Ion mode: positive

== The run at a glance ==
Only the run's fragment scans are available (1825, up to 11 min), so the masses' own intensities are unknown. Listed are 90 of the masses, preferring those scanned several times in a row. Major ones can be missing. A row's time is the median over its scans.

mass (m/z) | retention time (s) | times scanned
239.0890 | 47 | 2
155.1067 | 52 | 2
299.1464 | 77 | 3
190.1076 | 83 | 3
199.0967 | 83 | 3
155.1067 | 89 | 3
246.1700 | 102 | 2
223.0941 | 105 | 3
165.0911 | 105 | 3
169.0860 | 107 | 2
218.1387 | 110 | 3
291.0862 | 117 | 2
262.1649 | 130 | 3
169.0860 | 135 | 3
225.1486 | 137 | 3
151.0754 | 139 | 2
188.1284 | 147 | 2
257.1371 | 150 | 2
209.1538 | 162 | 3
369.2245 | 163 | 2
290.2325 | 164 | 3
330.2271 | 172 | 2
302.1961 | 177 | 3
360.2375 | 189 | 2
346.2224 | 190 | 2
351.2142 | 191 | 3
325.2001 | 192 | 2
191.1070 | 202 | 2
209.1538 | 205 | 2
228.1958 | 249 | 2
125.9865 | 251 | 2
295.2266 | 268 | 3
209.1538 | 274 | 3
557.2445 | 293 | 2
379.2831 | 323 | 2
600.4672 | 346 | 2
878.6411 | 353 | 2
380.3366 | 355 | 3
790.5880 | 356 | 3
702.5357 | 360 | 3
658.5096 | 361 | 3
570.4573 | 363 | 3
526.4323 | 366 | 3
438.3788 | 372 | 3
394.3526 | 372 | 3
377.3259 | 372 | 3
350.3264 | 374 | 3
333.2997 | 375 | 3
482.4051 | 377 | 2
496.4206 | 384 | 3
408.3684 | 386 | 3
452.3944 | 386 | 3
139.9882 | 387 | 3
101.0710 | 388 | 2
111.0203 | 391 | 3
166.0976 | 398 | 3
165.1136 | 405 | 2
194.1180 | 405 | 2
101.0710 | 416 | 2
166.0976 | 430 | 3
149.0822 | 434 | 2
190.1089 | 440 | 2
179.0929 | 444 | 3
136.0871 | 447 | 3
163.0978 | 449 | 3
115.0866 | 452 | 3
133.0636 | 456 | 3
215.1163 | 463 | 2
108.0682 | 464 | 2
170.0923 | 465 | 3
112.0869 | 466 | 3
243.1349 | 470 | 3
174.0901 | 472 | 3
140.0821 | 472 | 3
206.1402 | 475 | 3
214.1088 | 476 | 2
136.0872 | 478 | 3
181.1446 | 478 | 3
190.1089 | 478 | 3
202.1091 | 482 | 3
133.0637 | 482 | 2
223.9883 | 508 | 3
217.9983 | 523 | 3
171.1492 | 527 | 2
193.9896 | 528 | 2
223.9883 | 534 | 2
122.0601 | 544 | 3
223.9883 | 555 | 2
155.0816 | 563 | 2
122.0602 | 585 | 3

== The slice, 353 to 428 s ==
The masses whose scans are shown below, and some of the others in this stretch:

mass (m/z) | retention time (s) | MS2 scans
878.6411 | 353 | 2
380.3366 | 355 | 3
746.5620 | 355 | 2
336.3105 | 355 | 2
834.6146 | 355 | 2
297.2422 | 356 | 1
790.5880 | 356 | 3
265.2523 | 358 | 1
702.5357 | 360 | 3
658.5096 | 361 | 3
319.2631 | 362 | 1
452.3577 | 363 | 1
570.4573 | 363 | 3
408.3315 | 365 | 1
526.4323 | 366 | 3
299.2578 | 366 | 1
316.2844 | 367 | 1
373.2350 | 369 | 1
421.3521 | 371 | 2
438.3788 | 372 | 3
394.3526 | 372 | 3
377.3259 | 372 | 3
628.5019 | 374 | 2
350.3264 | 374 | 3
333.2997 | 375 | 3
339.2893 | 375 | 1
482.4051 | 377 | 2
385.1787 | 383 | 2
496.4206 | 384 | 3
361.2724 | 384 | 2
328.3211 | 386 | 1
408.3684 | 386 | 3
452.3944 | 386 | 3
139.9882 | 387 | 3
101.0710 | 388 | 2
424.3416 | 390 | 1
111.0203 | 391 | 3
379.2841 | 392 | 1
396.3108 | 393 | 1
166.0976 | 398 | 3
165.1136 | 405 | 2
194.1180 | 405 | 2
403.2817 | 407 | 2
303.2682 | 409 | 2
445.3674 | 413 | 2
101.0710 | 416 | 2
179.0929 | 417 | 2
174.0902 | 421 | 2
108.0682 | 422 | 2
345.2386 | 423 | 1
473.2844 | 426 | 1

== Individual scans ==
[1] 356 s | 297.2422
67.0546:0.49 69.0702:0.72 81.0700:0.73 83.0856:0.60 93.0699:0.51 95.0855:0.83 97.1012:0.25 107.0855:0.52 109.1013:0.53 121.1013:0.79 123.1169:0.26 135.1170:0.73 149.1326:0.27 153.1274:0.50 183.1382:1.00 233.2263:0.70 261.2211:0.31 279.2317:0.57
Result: Composition C18H33O3+; not identified further. Estimated probability 1.00.

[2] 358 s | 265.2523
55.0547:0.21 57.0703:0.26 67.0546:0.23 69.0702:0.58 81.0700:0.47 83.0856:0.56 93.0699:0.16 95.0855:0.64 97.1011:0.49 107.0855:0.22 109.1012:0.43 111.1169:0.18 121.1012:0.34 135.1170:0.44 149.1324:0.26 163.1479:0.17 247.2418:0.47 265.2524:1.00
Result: Composition C18H33O+; not identified further. Estimated probability 1.00.

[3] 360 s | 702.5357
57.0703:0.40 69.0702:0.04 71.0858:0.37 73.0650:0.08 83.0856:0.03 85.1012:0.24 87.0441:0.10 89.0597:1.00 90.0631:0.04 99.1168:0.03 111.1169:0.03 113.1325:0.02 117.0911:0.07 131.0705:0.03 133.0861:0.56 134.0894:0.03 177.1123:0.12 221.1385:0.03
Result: Likely formula C35H72O12 ([M+NH4]+, ion C35H76NO12+). Estimated probability 0.96.

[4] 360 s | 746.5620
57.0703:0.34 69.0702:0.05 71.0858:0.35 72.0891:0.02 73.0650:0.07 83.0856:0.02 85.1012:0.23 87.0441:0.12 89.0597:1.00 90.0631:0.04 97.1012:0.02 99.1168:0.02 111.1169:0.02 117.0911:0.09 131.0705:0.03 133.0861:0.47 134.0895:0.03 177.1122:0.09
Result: Likely formula C37H76O13 ([M+NH4]+, ion C37H80NO13+). Estimated probability 0.98. Class: Organooxygen compounds.

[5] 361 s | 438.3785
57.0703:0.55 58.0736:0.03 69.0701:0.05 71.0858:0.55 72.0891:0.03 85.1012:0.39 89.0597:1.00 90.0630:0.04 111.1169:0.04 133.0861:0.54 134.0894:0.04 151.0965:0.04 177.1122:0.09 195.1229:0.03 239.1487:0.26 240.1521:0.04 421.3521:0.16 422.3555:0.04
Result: Likely formula C23H48O6 ([M+NH4]+, ion C23H52NO6+). Estimated probability 0.98.

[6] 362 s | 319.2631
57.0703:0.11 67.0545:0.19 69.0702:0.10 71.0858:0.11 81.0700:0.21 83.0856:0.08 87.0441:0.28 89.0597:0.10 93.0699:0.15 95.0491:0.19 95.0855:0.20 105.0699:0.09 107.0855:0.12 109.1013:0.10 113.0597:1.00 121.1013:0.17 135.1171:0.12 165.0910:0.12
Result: Composition C21H35O2+; not identified further. Estimated probability 1.00.

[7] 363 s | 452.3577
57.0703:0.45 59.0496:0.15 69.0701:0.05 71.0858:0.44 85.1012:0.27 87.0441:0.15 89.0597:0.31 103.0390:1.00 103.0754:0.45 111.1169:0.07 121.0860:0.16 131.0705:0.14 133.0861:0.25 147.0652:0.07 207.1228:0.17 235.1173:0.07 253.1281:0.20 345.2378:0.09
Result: Likely formula C23H46O7 ([M+NH4]+, ion C23H50NO7+). Estimated probability 0.98.

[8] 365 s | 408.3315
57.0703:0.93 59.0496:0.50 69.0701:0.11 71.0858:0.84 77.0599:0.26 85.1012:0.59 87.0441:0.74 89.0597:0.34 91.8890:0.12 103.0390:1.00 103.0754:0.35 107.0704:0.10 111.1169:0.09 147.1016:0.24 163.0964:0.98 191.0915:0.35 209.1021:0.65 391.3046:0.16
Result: Likely formula C21H42O6 ([M+NH4]+, ion C21H46NO6+). Estimated probability 0.99.

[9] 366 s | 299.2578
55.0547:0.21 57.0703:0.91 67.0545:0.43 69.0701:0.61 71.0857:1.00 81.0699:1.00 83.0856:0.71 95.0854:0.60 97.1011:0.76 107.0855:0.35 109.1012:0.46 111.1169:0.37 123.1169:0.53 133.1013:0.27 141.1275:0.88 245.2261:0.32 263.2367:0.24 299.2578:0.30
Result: Composition C18H35O3+; not identified further. Estimated probability 1.00.

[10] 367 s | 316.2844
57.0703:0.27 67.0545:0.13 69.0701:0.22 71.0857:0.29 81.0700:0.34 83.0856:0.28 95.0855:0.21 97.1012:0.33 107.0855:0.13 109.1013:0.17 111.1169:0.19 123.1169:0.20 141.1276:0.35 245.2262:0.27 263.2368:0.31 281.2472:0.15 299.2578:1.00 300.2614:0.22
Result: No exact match. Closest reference: Nephromopsic acid, CCCCCCCCCCCCCC1OC(=O)C(C)C1C(=O)O ([M+NH4]+ 344.2795), shifted by -27.9949 (-CO). Likely C18H34O3, observed as [M+NH4]+. The scaffold is a hypothesis.

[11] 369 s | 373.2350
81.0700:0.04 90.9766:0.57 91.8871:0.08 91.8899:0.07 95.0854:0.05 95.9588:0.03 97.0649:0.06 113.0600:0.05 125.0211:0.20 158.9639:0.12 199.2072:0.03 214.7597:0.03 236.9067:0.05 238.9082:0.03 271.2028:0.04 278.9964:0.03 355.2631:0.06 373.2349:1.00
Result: Low-mass fragments fit 113.0600 C6H9O2+, 97.0649 C6H9O+, 95.0854 C7H11+, 81.0700 C6H9+. No confident formula. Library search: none.

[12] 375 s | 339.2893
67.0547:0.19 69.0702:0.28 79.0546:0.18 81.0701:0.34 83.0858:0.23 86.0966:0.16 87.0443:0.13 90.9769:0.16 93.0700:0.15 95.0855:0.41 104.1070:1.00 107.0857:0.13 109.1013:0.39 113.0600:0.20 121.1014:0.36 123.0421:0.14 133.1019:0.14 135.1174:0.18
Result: Low-mass fragments fit 121.1014 C9H13+, 109.1013 C8H13+, 104.1070 C5H14NO+, 95.0855 C7H11+, 81.0701 C6H9+. Often a marker: 104.1070 (choline); isomers are possible. No confident formula. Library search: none.

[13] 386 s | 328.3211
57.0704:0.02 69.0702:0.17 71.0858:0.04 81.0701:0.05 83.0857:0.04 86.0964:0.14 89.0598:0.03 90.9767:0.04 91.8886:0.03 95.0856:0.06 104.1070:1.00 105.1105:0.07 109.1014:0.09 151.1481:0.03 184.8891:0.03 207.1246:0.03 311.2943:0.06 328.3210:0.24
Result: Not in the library, but it fragments like Pentadecanoyl Ethanolamide (CCCCCCCCCCCCCCC(=O)NCCO) offset by +42.0470 = +C3H6. That gives C20H41NO2 ([M+H]+). The formula is firmer than the structure.

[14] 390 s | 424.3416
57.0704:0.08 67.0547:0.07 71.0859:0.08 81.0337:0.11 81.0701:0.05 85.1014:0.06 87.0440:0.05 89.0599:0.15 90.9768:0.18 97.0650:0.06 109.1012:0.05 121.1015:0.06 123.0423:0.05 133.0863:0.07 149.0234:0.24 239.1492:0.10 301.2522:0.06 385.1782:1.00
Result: Low-mass fragments fit 133.0863 C6H13O3+, 89.0599 C4H9O2+, 81.0337 C5H5O+, 71.0859 C5H11+, 57.0704 C4H9+. Often a marker: 89.0599 (polyethylene glycol unit); isomers are possible. No confident formula. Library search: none.

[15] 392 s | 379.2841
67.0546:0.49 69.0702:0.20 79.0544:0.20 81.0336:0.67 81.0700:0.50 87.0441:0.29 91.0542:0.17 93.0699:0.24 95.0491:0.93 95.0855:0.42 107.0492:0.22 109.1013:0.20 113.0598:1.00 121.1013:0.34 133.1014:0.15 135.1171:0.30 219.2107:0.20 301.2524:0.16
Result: Composition C23H39O4+; not identified further. Estimated probability 1.00.

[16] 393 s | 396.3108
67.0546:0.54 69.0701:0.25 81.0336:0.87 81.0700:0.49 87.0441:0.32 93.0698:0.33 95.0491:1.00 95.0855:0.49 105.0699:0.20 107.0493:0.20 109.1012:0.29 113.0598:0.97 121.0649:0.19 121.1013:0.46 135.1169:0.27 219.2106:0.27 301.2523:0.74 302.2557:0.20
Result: Composition C23H42NO4+; not identified further. Estimated probability 0.99.

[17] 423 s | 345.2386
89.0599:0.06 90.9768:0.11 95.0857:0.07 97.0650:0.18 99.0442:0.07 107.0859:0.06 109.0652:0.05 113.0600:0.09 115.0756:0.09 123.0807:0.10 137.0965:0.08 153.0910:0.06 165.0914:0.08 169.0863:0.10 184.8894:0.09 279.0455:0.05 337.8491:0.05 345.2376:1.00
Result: Low-mass fragments fit 169.0863 C9H13O3+, 123.0807 C8H11O+, 115.0756 C6H11O2+, 113.0600 C6H9O2+, 97.0650 C6H9O+. No confident formula. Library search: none.

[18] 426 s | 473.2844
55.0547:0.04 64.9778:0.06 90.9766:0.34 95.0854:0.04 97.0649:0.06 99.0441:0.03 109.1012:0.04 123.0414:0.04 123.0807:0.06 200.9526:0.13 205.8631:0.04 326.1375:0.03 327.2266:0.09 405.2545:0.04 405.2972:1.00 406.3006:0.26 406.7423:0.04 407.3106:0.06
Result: Low-mass fragments fit 123.0807 C8H11O+, 97.0649 C6H9O+. No confident formula. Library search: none.

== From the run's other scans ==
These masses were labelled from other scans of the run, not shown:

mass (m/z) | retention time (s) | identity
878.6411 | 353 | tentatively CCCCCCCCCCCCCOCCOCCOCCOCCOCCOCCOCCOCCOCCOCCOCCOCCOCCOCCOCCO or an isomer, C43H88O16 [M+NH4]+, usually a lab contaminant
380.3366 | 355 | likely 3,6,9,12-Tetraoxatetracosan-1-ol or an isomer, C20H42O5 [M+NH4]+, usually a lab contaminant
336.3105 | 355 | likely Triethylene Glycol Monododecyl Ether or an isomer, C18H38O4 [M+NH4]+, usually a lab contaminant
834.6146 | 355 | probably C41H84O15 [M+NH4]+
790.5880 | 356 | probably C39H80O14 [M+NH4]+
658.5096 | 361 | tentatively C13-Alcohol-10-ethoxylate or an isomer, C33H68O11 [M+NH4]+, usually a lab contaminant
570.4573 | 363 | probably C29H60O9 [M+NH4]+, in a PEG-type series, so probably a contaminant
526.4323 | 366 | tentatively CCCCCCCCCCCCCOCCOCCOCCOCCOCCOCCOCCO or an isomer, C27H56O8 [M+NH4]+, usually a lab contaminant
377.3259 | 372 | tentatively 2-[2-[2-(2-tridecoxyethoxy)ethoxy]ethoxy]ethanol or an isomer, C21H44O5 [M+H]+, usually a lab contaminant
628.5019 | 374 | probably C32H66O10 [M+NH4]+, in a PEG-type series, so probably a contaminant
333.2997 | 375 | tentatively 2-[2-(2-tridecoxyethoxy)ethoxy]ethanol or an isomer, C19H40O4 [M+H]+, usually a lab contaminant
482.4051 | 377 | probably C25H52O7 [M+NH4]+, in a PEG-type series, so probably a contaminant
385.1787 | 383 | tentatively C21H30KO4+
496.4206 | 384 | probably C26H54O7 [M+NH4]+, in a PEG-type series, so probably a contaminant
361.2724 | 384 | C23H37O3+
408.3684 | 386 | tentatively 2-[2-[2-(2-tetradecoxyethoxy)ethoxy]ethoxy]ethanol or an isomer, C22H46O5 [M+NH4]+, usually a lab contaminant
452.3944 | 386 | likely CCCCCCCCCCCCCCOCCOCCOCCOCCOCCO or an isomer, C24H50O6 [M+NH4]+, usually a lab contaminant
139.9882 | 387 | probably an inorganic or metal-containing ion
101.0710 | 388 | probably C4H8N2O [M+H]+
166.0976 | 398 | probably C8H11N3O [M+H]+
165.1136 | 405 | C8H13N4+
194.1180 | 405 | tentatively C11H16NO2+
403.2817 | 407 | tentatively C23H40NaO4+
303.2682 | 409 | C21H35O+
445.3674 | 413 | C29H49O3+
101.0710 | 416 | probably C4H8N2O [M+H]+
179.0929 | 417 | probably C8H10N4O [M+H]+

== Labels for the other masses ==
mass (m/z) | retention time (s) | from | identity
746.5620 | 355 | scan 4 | probably C37H76O13 [M+NH4]+
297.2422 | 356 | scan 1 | C18H33O3+
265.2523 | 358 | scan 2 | C18H33O+
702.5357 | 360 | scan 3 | probably C35H72O12 [M+NH4]+
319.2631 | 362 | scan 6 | C21H35O2+
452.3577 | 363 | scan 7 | probably C23H46O7 [M+NH4]+
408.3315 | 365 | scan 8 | probably C21H42O6 [M+NH4]+
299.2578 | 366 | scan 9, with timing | probably [M+H]+ of the molecule that gives 316.2844 (C18H34O3)
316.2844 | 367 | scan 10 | probably C18H34O3 [M+NH4]+
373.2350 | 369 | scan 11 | unknown
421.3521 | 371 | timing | probably [M+H]+ of the molecule that gives 438.3788 (C23H48O6), in a PEG-type series, so probably a contaminant
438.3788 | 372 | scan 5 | probably C23H48O6 [M+NH4]+, in a PEG-type series, so probably a contaminant
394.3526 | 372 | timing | probably [M+NH4]+ of the molecule that gives 377.3259 (C21H44O5), usually a lab contaminant
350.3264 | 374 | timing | probably [M+NH4]+ of the molecule that gives 333.2997 (tentatively 2-[2-(2-tridecoxyethoxy)ethoxy]ethanol or an isomer), usually a lab contaminant
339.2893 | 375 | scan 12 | unknown
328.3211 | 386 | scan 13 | probably C20H41NO2 [M+H]+
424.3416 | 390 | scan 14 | unknown
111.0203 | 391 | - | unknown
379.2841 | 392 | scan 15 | C23H39O4+
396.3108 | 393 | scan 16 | C23H42NO4+
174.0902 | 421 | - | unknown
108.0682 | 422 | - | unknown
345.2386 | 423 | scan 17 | unknown
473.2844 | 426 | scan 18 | unknown

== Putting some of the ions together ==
- At 367 s, 2 masses probably come from one molecule, C18H34O3: 316.2844 [M+NH4]+ and 299.2578 [M+H]+.
- At 372 s, 2 masses probably come from one molecule, C23H48O6, in a PEG-type series, so probably a contaminant: 438.3788 [M+NH4]+ and 421.3521 [M+H]+.
- At 372 s, 2 masses probably come from one molecule, tentatively 2-[2-[2-(2-tridecoxyethoxy)ethoxy]ethoxy]ethanol or an isomer (C21H44O5), usually a lab contaminant: 377.3259 [M+H]+ and 394.3526 [M+NH4]+.
- At 375 s, 2 masses probably come from one molecule, tentatively 2-[2-(2-tridecoxyethoxy)ethoxy]ethanol or an isomer (C19H40O4), usually a lab contaminant: 333.2997 [M+H]+ and 350.3264 [M+NH4]+.